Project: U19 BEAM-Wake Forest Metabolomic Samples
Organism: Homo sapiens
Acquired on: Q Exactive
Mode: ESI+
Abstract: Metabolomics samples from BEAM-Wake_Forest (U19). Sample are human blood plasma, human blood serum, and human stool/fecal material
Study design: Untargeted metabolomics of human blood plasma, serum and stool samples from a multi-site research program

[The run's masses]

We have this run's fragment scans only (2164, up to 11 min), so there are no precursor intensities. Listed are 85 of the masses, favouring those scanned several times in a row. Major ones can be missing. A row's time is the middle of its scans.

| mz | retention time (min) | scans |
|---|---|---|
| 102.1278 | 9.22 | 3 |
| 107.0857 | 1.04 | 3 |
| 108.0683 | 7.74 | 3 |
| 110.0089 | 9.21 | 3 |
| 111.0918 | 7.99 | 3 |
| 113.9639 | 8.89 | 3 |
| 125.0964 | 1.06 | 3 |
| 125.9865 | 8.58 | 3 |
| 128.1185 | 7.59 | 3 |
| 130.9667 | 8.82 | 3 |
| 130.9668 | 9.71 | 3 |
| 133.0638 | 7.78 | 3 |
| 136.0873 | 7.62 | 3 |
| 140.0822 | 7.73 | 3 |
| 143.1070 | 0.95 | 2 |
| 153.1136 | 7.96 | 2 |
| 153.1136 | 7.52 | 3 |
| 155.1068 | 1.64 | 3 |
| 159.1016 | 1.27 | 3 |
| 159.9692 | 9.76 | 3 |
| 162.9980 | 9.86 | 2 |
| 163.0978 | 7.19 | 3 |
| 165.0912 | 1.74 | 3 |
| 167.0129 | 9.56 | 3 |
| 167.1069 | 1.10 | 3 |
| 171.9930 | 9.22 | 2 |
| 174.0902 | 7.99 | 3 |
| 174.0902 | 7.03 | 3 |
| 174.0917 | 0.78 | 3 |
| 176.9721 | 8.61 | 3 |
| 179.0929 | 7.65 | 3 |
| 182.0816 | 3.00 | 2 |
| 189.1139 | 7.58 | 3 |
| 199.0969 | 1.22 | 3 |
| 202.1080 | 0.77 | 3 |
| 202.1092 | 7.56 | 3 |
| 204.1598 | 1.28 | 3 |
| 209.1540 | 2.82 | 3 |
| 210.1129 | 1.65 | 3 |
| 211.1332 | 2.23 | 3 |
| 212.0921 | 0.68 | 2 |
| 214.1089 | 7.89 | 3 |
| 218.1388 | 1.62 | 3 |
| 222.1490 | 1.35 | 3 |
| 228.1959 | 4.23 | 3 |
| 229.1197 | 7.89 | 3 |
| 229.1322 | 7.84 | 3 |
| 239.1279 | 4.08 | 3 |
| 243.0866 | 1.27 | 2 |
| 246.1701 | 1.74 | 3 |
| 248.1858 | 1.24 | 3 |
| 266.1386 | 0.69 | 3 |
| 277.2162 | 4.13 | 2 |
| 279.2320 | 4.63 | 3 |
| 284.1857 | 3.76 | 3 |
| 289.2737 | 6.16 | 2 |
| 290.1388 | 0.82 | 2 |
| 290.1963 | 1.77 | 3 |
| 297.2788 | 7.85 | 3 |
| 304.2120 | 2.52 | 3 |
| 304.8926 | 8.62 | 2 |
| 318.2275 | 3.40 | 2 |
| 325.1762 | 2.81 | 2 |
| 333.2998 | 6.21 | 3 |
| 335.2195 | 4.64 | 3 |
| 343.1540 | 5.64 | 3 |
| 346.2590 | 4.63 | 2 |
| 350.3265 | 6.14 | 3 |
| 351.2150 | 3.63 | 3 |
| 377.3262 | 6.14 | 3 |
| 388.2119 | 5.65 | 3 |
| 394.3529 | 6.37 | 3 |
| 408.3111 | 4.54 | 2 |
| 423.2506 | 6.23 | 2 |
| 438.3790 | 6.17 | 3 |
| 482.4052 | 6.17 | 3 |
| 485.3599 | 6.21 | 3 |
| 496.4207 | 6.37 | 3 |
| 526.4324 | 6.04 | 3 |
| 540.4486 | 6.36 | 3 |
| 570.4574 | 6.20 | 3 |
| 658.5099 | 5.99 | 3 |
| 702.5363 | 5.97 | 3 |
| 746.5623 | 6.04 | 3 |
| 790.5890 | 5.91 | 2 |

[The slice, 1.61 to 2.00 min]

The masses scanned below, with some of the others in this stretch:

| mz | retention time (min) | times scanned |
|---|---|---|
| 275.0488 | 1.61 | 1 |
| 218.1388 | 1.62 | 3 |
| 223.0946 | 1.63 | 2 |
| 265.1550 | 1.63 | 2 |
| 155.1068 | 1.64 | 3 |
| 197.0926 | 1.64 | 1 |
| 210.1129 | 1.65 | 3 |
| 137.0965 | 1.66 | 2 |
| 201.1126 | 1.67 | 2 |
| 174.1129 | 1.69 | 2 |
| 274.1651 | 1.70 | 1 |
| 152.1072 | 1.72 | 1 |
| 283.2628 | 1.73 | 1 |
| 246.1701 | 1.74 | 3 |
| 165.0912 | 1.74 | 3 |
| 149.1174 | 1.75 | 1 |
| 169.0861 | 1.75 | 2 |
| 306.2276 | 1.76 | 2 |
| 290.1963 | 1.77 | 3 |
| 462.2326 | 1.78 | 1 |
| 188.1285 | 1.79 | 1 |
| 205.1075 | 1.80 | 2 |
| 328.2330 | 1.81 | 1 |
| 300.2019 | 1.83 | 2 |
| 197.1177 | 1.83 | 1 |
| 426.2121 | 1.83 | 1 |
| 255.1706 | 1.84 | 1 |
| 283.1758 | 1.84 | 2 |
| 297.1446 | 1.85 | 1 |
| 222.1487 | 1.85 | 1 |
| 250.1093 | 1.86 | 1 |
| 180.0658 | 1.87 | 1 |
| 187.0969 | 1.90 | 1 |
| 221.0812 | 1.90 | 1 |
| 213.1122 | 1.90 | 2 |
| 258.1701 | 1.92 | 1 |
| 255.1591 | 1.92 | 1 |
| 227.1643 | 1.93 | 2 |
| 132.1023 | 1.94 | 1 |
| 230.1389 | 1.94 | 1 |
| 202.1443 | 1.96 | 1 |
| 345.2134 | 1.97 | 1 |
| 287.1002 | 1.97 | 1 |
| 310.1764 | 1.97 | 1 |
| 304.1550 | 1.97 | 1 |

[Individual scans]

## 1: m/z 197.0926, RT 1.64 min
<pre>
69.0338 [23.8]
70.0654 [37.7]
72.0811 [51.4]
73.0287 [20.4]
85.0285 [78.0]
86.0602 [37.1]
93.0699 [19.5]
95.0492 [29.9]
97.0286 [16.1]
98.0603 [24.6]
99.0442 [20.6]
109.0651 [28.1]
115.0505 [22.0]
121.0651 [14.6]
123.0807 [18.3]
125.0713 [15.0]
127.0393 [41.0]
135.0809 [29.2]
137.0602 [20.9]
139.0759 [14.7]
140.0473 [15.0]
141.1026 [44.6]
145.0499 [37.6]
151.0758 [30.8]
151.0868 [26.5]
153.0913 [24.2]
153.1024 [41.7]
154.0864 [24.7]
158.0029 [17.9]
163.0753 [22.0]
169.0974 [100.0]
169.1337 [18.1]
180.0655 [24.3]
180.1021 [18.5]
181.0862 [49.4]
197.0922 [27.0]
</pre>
Level 4: C9H12N2O3 | [M+H]+.
Fragment ions: 197.0922 precursor | 180.0655 C9H10NO3+ (NH3 lost) | 169.0974 C8H13N2O2+ (CO lost) | 154.0864 C8H12NO2+ (HNCO lost) | 153.1024 C8H13N2O+ (CO2 lost) | 151.0868 C8H11N2O+ (CH2O2 lost) | 141.1026 C7H13N2O+ (C2O2 lost) | 140.0473 C7H8O3+• | 139.0759 C8H11O2+ (CH2N2O lost) | 137.0602 C8H9O2+ (CH4N2O lost) | 127.0393 C6H7O3+ (C3H6N2 lost) | 125.0713 C6H9N2O+ (C3H4O2 lost) | 123.0807 C8H11O+ (CH2N2O2 lost) | 121.0651 C8H9O+ (CH4N2O2 lost) | 115.0505 C4H7N2O2+ (C5H6O lost) | 109.0651 C7H9O+ (C2H4N2O2 lost) | 99.0442 C5H7O2+ (C4H6N2O lost) | 98.0603 C5H8NO+ (C4H5NO2 lost) | 97.0286 C5H5O2+ | 95.0492 C6H7O+ | 93.0699 C7H9+ | 86.0602 C4H8NO+ | 85.0285 C4H5O2+ | 73.0287 C3H5O2+ | 72.0811 C4H10N+ | 70.0654 C4H8N+ | 69.0338 C4H5O+

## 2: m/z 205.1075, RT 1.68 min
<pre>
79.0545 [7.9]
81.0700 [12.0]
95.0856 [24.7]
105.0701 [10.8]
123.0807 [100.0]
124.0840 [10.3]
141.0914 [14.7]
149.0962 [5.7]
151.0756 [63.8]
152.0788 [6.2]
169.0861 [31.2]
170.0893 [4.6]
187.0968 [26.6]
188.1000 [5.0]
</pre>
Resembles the [M+H]+ spectrum of Hydroxysebacic acid (O=C(O)CCCCCCC(O)CC(=O)O, m/z 219.1227); the precursor differs by -CH2. (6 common, 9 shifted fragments) Formula C9H16O5, [M+H]+. The scaffold is a hypothesis.
Fragment ions: 187.0968 C9H15O4+ (H2O lost) | 169.0861 C9H13O3+ (2 H2O lost) | 151.0756 C9H11O2+ (3 H2O lost) | 141.0914 C8H13O2+ (CH2O2 + H2O lost) | 123.0807 C8H11O+ | 105.0701 C8H9+ | 95.0856 C7H11+ | 81.0700 C6H9+ | 79.0545 C6H7+

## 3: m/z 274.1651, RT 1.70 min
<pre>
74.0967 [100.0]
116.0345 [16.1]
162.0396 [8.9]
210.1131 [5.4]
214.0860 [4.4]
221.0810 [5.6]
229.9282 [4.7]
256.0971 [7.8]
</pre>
Ion formula C13H24NO5+; adduct and structure open. (p = 0.94).
Fragment ions: 210.1131 C11H16NO3+ | 162.0396 C5H8NO5+ | 116.0345 C4H6NO3+ | 74.0967 C4H12N+

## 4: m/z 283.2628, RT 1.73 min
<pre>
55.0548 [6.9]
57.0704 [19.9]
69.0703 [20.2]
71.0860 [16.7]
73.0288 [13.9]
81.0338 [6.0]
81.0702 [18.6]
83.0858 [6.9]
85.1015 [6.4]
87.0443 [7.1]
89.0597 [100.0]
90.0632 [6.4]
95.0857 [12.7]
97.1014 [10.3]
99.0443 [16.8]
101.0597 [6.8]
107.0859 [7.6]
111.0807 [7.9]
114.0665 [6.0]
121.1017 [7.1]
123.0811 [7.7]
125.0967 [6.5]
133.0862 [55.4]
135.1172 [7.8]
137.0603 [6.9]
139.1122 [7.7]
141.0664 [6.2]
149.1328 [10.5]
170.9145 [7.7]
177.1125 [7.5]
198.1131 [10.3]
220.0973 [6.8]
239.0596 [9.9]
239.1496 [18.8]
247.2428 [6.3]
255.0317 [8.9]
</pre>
Ion formula C18H35O2+; adduct and structure open. (p = 1.00).
Fragment ions: 247.2428 C18H31+ (2 H2O lost) | 149.1328 C11H17+ | 139.1122 C9H15O+ | 135.1172 C10H15+ | 125.0967 C8H13O+ | 123.0811 C8H11O+ | 121.1017 C9H13+ | 111.0807 C7H11O+ | 107.0859 C8H11+ | 101.0597 C5H9O2+ | 99.0443 C5H7O2+ | 97.1014 C7H13+ | 95.0857 C7H11+ | 87.0443 C4H7O2+ | 85.1015 C6H13+ | 83.0858 C6H11+ | 81.0702 C6H9+ | 81.0338 C5H5O+ | 73.0288 C3H5O2+ | 71.0860 C5H11+ | 69.0703 C5H9+ | 57.0704 C4H9+ | 55.0548 C4H7+

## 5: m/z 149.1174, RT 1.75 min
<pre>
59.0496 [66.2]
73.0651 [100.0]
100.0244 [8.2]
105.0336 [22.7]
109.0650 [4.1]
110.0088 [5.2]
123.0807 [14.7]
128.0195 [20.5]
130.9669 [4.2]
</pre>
Likely formula C7H16O3 ([M+H]+, ion C7H17O3+). (p = 0.98). Likely class: Organooxygen compounds.
Fragment ions: 73.0651 C4H9O+ (C3H8O2 lost) | 59.0496 C3H7O+ (C4H10O2 lost)

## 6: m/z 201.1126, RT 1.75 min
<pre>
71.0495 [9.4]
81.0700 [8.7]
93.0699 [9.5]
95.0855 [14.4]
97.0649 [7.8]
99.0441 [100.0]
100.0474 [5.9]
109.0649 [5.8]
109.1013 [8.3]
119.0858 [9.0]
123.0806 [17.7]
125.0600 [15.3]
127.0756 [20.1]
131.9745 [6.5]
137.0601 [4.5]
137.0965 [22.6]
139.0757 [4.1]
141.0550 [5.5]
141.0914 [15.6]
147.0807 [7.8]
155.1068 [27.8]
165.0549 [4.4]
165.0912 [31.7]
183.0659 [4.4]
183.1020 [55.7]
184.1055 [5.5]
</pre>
Likely formula C10H16O4 ([M+H]+, ion C10H17O4+). (p = 0.90).
Fragment ions: 183.1020 C10H15O3+ (H2O lost) | 165.0912 C10H13O2+ (2 H2O lost) | 155.1068 C9H15O2+ (CH2O2 lost) | 147.0807 C10H11O+ (3 H2O lost) | 141.0914 C8H13O2+ (C2H4O2 lost) | 141.0550 C7H9O3+ (C3H8O lost) | 139.0757 C8H11O2+ (C2H6O2 lost) | 137.0965 C9H13O+ (CH2O2 + H2O lost) | 137.0601 C8H9O2+ | 127.0756 C7H11O2+ (C3H6O2 lost) | 125.0600 C7H9O2+ (C3H8O2 lost) | 123.0806 C8H11O+ (C2H6O3 lost) | 119.0858 C9H11+ | 109.1013 C8H13+ (C2H4O4 lost) | 109.0649 C7H9O+ (C3H8O3 lost) | 99.0441 C5H7O2+ | 97.0649 C6H9O+ | 95.0855 C7H11+ | 93.0699 C7H9+ | 81.0700 C6H9+ | 71.0495 C4H7O+
Chance of each structure for C10H16O4 [M+H]+: 6,9-dioxo-decanoic acid, CC(=O)CCC(=O)CCCCC(=O)O 31% | none of these 69%

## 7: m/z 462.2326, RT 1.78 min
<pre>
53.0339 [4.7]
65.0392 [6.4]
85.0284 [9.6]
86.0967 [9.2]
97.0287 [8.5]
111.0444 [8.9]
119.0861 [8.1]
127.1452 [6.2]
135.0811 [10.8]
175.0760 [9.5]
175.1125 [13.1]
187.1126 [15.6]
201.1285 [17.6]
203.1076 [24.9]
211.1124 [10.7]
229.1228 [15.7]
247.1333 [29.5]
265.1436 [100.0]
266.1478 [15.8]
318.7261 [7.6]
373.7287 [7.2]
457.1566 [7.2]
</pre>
Likely formula C21H32O10 ([M+NH4]+, ion C21H36NO10+). (p = 0.93).
Fragment ions: 265.1436 C15H21O4+ | 247.1333 C15H19O3+ | 229.1228 C15H17O2+ | 211.1124 C15H15O+ | 203.1076 C13H15O2+ | 201.1285 C14H17O+ | 187.1126 C13H15O+ | 175.1125 C12H15O+ | 175.0760 C11H11O2+ | 135.0811 C9H11O+ | 119.0861 C9H11+ | 111.0444 C6H7O2+ | 97.0287 C5H5O2+ | 85.0284 C4H5O2+ | 65.0392 C5H5+
Chance of each structure for C21H32O10 [M+NH4]+: dihydrophaseic acid 4-O-glucoside, CC(C=CC1(O)C2(C)COC1(C)CC(OC1OC(CO)C(O)C(O)C1O)C2)=CC(=O)O 26% | CC1C2(OC3OC(CO)C(O)C(O)C3O)CC34CC(=O)OC3(CC(O)C4C)C1(C)CO2 5% | none of these 69%

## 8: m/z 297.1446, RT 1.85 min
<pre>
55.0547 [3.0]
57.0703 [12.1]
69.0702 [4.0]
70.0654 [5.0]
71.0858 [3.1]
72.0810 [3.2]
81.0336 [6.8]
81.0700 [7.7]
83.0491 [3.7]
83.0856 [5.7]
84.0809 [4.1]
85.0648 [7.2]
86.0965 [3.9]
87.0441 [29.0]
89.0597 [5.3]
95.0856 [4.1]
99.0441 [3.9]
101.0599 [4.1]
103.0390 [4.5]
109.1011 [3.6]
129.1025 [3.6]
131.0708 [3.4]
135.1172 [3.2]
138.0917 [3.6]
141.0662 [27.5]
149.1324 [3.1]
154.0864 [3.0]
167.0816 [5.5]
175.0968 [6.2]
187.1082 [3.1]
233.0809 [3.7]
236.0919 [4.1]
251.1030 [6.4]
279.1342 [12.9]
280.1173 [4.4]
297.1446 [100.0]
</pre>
Ion formula probably C14H21N2O5+. (p = 0.81).
Fragment ions: 297.1446 precursor | 279.1342 C14H19N2O4+ (H2O lost) | 251.1030 C12H15N2O4+ (C2H6O lost) | 236.0919 C12H14NO4+ (C2H7NO lost) | 233.0809 C13H13O4+ | 187.1082 C8H15N2O3+ | 175.0968 C8H15O4+ | 167.0816 C8H11N2O2+ | 154.0864 C8H12NO2+ | 149.1324 C11H17+ | 141.0662 C6H9N2O2+ | 138.0917 C8H12NO+ | 135.1172 C10H15+ | 131.0708 C6H11O3+ | 129.1025 C6H13N2O+ | 109.1011 C8H13+ | 103.0390 C4H7O3+ | 101.0599 C5H9O2+ | 99.0441 C5H7O2+ | 95.0856 C7H11+ | 89.0597 C4H9O2+ | 87.0441 C4H7O2+ | 86.0965 C5H12N+ | 85.0648 C5H9O+ | 84.0809 C5H10N+ | 83.0856 C6H11+ | 83.0491 C5H7O+ | 81.0700 C6H9+ | 81.0336 C5H5O+ | 72.0810 C4H10N+ | 71.0858 C5H11+ | 70.0654 C4H8N+ | 69.0702 C5H9+ | 57.0703 C4H9+ | 55.0547 C4H7+

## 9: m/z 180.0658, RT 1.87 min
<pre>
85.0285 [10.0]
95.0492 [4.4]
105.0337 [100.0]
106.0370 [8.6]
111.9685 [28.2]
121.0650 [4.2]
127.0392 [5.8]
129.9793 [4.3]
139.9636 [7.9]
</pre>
Ion formula C9H10NO3+; adduct and structure open. (p = 1.00).
Fragment ions: 127.0392 C6H7O3+ (C3H3N lost) | 121.0650 C8H9O+ (CHNO2 lost) | 105.0337 C7H5O+ (C2H5NO2 lost) | 95.0492 C6H7O+ (C3H3NO2 lost) | 85.0285 C4H5O2+ (C5H5NO lost)

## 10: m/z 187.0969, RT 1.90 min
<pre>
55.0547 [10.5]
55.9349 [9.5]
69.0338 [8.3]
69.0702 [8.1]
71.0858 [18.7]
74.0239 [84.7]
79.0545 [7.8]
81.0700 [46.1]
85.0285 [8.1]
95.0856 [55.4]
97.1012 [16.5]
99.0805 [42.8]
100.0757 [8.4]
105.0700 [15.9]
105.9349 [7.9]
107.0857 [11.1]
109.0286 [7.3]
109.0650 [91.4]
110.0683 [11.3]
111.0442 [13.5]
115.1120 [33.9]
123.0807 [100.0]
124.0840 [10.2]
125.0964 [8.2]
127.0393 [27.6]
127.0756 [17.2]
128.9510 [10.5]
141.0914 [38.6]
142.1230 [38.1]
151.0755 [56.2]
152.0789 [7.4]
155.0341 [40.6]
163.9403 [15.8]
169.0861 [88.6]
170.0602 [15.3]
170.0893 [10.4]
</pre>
Ion formula C9H15O4+; adduct and structure open. (p = 0.99).
Fragment ions: 169.0861 C9H13O3+ (H2O lost) | 151.0755 C9H11O2+ (2 H2O lost) | 141.0914 C8H13O2+ (CH2O2 lost) | 127.0756 C7H11O2+ (C2H4O2 lost) | 127.0393 C6H7O3+ (C3H8O lost) | 125.0964 C8H13O+ (CH2O3 lost) | 123.0807 C8H11O+ (CH2O2 + H2O lost) | 115.1120 C7H15O+ (C2O3 lost) | 111.0442 C6H7O2+ (C3H8O2 lost) | 109.0650 C7H9O+ (C2H6O3 lost) | 109.0286 C6H5O2+ | 107.0857 C8H11+ (CH4O4 lost) | 105.0700 C8H9+ | 99.0805 C6H11O+ (C3H4O3 lost) | 97.1012 C7H13+ (C2H2O4 lost) | 95.0856 C7H11+ (C2H4O4 lost) | 85.0285 C4H5O2+ | 81.0700 C6H9+ | 79.0545 C6H7+ | 71.0858 C5H11+ | 69.0702 C5H9+ | 69.0338 C4H5O+ | 55.0547 C4H7+

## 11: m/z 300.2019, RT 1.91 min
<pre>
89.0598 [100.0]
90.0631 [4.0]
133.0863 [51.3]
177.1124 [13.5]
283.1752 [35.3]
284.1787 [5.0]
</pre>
Likely Hexaethylene glycol, OCCOCCOCCOCCOCCOCCO (C12H26O7, [M+NH4]+). (p = 0.71).
Fragment ions: 283.1752 C12H27O7+ (NH3 lost) | 133.0863 C6H13O3+ (*CCOCCOCCO) | 89.0598 C4H9O2+ (*CCOCCO)
Chance of each structure for C12H26O7 [M+NH4]+: Hexaethylene glycol, OCCOCCOCCOCCOCCOCCO 71% | none of these 29%

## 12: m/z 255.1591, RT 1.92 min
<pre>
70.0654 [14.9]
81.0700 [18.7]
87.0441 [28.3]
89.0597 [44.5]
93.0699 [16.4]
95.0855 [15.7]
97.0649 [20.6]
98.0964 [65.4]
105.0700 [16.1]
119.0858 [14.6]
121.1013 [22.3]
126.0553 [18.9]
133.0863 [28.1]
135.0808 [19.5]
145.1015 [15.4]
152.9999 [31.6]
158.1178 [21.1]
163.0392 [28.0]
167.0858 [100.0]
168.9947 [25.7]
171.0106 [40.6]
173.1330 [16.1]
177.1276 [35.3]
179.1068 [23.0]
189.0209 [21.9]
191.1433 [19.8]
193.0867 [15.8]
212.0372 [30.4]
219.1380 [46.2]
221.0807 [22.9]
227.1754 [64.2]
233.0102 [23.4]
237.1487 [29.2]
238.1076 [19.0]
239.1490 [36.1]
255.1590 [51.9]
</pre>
Mass differences fit H2O to 237.1487, 2 H2O to 219.1380, CH2O2 + H2O to 191.1433. Fragments with one fitting formula: 135.0808 C9H11O+, 133.0863 C6H13O3+, 121.1013 C9H13+, 119.0858 C9H11+, 105.0700 C8H9+, 98.0964 C6H12N+, 97.0649 C6H9O+, 95.0855 C7H11+, 93.0699 C7H9+, 89.0597 C4H9O2+, 87.0441 C4H7O2+, 81.0700 C6H9+, 70.0654 C4H8N+. Commonly read as 133.0863 (polyethylene glycol unit), 89.0597 (polyethylene glycol unit), though other structures fit.

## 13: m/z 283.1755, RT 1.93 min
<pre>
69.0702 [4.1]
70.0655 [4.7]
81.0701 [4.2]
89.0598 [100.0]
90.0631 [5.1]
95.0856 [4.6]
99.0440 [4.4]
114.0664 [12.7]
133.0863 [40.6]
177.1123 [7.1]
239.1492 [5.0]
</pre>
Elutes with scan 11, and the two masses fit one molecule, C12H26O7, as [M+NH4]+ there and [M+H]+ here. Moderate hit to Hexaethylene glycol, O(CCO)CCOCCOCCOCCOCCO; C12H26O7 as [M+H]+. The formula is firmer than the structure.
Fragment ions: 239.1492 C10H23O6+ (C2H4O lost) | 177.1123 C8H17O4+ | 133.0863 C6H13O3+ | 89.0598 C4H9O2+

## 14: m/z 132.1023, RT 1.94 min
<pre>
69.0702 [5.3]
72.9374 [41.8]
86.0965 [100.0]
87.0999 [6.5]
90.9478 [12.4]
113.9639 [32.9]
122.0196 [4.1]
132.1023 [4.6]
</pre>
Likely formula C6H13NO2 ([M+H]+, ion C6H14NO2+). (p = 0.98). Likely class: Carboxylic acids and derivatives.
Fragment ions: 132.1023 precursor | 86.0965 C5H12N+ (CH2O2 lost) | 69.0702 C5H9+ (CH5NO2 lost)
Chance of each structure for C6H13NO2 [M+H]+: Leucine, CC(C)CC(N)C(=O)O 22% | Isoleucine, CCC(C)C(N)C(=O)O 12% | Norleucine, CCCCC(N)C(=O)O 5% | none of these 61%

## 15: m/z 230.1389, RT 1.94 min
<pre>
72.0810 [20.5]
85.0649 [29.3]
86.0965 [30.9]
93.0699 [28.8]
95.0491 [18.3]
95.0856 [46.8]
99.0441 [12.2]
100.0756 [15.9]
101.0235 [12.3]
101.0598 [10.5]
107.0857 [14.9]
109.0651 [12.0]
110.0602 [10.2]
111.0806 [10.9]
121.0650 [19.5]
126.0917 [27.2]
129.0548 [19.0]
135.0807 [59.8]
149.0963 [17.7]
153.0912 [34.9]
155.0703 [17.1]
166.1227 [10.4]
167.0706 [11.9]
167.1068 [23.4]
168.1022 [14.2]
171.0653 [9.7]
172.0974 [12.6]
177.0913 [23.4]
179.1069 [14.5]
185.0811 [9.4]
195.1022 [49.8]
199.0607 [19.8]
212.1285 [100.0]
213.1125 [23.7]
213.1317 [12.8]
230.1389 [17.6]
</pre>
Ion formula C11H20NO4+; adduct and structure open. (p = 0.95).
Fragment ions: 230.1389 precursor | 213.1125 C11H17O4+ (NH3 lost) | 212.1285 C11H18NO3+ (H2O lost) | 195.1022 C11H15O3+ (H2O + NH3 lost) | 185.0811 C9H13O4+ (C2H7N lost) | 177.0913 C11H13O2+ (2 H2O + NH3 lost) | 172.0974 C8H14NO3+ (C3H6O lost) | 171.0653 C8H11O4+ (C3H9N lost) | 168.1022 C9H14NO2+ (C2H6O2 lost) | 167.1068 C10H15O2+ (CH5NO2 lost) | 167.0706 C9H11O3+ | 166.1227 C10H16NO+ (CH2O2 + H2O lost) | 155.0703 C8H11O3+ (C3H9NO lost) | 153.0912 C9H13O2+ (C2H7NO2 lost) | 149.0963 C10H13O+ | 135.0807 C9H11O+ | 129.0548 C6H9O3+ | 126.0917 C7H12NO+ | 121.0650 C8H9O+ | 111.0806 C7H11O+ | 110.0602 C6H8NO+ | 109.0651 C7H9O+ | 107.0857 C8H11+ | 101.0598 C5H9O2+ | 101.0235 C4H5O3+ | 100.0756 C5H10NO+ | 99.0441 C5H7O2+ | 95.0856 C7H11+ | 95.0491 C6H7O+ | 93.0699 C7H9+ | 86.0965 C5H12N+ | 85.0649 C5H9O+ | 72.0810 C4H10N+

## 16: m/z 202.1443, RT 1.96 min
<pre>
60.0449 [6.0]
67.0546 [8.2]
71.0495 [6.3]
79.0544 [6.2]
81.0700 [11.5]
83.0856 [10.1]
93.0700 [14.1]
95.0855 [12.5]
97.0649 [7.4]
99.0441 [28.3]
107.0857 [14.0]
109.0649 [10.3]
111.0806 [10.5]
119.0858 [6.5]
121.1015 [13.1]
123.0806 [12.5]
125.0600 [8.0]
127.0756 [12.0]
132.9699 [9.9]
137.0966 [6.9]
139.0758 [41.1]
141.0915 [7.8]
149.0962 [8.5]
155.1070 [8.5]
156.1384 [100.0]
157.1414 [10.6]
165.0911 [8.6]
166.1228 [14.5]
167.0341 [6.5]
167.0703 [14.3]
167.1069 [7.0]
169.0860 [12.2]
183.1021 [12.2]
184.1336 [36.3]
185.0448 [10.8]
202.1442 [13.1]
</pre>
Ion formula C10H20NO3+; adduct and structure open. (p = 0.98).
Fragment ions: 202.1442 precursor | 184.1336 C10H18NO2+ (H2O lost) | 167.1069 C10H15O2+ (H2O + NH3 lost) | 166.1228 C10H16NO+ (2 H2O lost) | 156.1384 C9H18NO+ (CH2O2 lost) | 155.1070 C9H15O2+ (CH5NO lost) | 149.0962 C10H13O+ (2 H2O + NH3 lost) | 141.0915 C8H13O2+ (C2H7NO lost) | 139.0758 C8H11O2+ | 137.0966 C9H13O+ | 127.0756 C7H11O2+ (C3H9NO lost) | 125.0600 C7H9O2+ | 123.0806 C8H11O+ | 121.1015 C9H13+ | 119.0858 C9H11+ | 111.0806 C7H11O+ (C3H9NO2 lost) | 109.0649 C7H9O+ | 107.0857 C8H11+ | 99.0441 C5H7O2+ | 97.0649 C6H9O+ | 95.0855 C7H11+ | 93.0700 C7H9+ | 83.0856 C6H11+ | 81.0700 C6H9+ | 79.0544 C6H7+ | 71.0495 C4H7O+ | 67.0546 C5H7+ | 60.0449 C2H6NO+

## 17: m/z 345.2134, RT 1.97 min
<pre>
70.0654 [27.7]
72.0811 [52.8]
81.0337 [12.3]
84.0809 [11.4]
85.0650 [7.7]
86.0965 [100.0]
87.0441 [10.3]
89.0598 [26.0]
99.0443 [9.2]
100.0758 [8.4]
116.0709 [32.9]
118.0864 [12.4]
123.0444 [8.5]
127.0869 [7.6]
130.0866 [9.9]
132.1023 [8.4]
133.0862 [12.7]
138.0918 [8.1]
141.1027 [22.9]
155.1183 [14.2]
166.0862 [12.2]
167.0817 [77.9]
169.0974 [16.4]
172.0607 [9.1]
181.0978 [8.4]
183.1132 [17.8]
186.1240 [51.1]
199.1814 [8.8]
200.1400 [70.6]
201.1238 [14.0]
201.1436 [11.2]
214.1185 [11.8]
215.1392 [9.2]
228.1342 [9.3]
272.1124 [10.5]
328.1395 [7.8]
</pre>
Likely formula C15H28N4O5 ([M+H]+, ion C15H29N4O5+). (p = 0.93).
Fragment ions: 228.1342 C10H18N3O3+ | 215.1392 C10H19N2O3+ | 214.1185 C9H16N3O3+ | 201.1238 C9H17N2O3+ | 200.1400 C9H18N3O2+ | 199.1814 C11H23N2O+ | 186.1240 C8H16N3O2+ | 183.1132 C9H15N2O2+ | 181.0978 C9H13N2O2+ | 172.0607 C7H10NO4+ | 169.0974 C8H13N2O2+ | 167.0817 C8H11N2O2+ | 166.0862 C9H12NO2+ | 155.1183 C8H15N2O+ | 141.1027 C7H13N2O+ | 138.0918 C8H12NO+ | 133.0862 C6H13O3+ | 132.1023 C6H14NO2+ | 130.0866 C6H12NO2+ | 127.0869 C6H11N2O+ | 123.0444 C7H7O2+ | 118.0864 C5H12NO2+ | 116.0709 C5H10NO2+ | 100.0758 C5H10NO+ | 99.0443 C5H7O2+ | 89.0598 C4H9O2+ | 87.0441 C4H7O2+ | 86.0965 C5H12N+ | 85.0650 C5H9O+ | 84.0809 C5H10N+ | 81.0337 C5H5O+ | 72.0811 C4H10N+ | 70.0654 C4H8N+

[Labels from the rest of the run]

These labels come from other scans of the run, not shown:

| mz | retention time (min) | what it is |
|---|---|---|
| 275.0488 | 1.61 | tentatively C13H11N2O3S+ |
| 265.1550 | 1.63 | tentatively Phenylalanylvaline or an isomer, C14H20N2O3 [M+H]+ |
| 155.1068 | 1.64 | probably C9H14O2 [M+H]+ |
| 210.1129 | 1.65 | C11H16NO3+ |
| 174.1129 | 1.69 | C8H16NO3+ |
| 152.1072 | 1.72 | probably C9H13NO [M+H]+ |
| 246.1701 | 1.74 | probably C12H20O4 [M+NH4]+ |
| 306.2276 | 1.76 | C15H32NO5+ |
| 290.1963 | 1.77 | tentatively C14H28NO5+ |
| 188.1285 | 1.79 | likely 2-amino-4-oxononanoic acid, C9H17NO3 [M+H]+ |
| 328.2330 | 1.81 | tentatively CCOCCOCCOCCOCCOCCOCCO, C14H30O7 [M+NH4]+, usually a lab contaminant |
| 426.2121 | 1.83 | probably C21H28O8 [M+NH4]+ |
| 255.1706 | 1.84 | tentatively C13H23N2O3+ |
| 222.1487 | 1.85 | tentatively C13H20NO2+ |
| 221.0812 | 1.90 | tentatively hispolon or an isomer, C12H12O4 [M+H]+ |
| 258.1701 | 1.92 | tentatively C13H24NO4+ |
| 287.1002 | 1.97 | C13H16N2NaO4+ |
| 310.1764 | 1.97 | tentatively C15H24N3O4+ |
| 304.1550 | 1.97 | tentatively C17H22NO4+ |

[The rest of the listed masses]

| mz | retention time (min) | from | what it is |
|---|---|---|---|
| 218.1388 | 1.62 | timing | probably [M+NH4]+ of the molecule that gives 201.1126 (C10H16O4) |
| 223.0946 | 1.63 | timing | probably [M+Na]+ of the molecule that gives 201.1126 (C10H16O4) |
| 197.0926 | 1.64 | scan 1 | probably C9H12N2O3 [M+H]+ |
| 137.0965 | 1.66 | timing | probably [M+H-H2O]+ of the molecule that gives 155.1068 (C9H14O2) |
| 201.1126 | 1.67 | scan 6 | probably C10H16O4 [M+H]+ |
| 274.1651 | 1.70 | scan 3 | C13H24NO5+ |
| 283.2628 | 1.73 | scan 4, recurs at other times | C18H35O2+ (perhaps background, or a peak's tail) |
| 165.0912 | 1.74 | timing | probably [M+H-2H2O]+ of the molecule that gives 201.1126 (C10H16O4) |
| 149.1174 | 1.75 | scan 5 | probably C7H16O3 [M+H]+ |
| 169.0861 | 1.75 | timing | probably [M+H-2H2O]+ of the molecule that gives 205.1075 (C9H16O5) |
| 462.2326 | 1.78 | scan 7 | probably C21H32O10 [M+NH4]+ |
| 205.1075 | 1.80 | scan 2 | probably C9H16O5 [M+H]+ |
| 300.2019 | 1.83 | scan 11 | likely Hexaethylene glycol, C12H26O7 [M+NH4]+, usually a lab contaminant |
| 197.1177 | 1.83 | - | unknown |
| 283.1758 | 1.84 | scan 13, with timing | probably [M+H]+ of the molecule that gives 300.2019 (likely Hexaethylene glycol), usually a lab contaminant |
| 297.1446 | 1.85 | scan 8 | tentatively C14H21N2O5+ |
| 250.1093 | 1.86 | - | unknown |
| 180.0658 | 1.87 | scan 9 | C9H10NO3+ |
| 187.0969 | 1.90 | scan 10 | C9H15O4+ |
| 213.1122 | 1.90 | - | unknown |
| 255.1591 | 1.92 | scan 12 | unknown |
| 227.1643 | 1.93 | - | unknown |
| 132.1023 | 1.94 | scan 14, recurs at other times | probably C6H13NO2 [M+H]+ (perhaps background, or a peak's tail) |
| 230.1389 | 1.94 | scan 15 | C11H20NO4+ |
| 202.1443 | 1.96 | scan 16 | C10H20NO3+ |
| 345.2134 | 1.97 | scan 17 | probably C15H28N4O5 [M+H]+ |

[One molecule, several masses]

- At 1.64 min, 2 masses probably come from one molecule, C9H14O2: 155.1068 [M+H]+ and 137.0965 [M+H-H2O]+.
- At 1.67 min, 4 masses probably come from one molecule, C10H16O4: 201.1126 [M+H]+, 223.0946 [M+Na]+, 218.1388 [M+NH4]+ and 165.0912 [M+H-2H2O]+.
- At 1.80 min, 2 masses probably come from one molecule, C9H16O5: 205.1075 [M+H]+ and 169.0861 [M+H-2H2O]+.
- At 1.83 min, 2 masses probably come from one molecule, likely Hexaethylene glycol (C12H26O7), usually a lab contaminant: 300.2019 [M+NH4]+ and 283.1758 [M+H]+.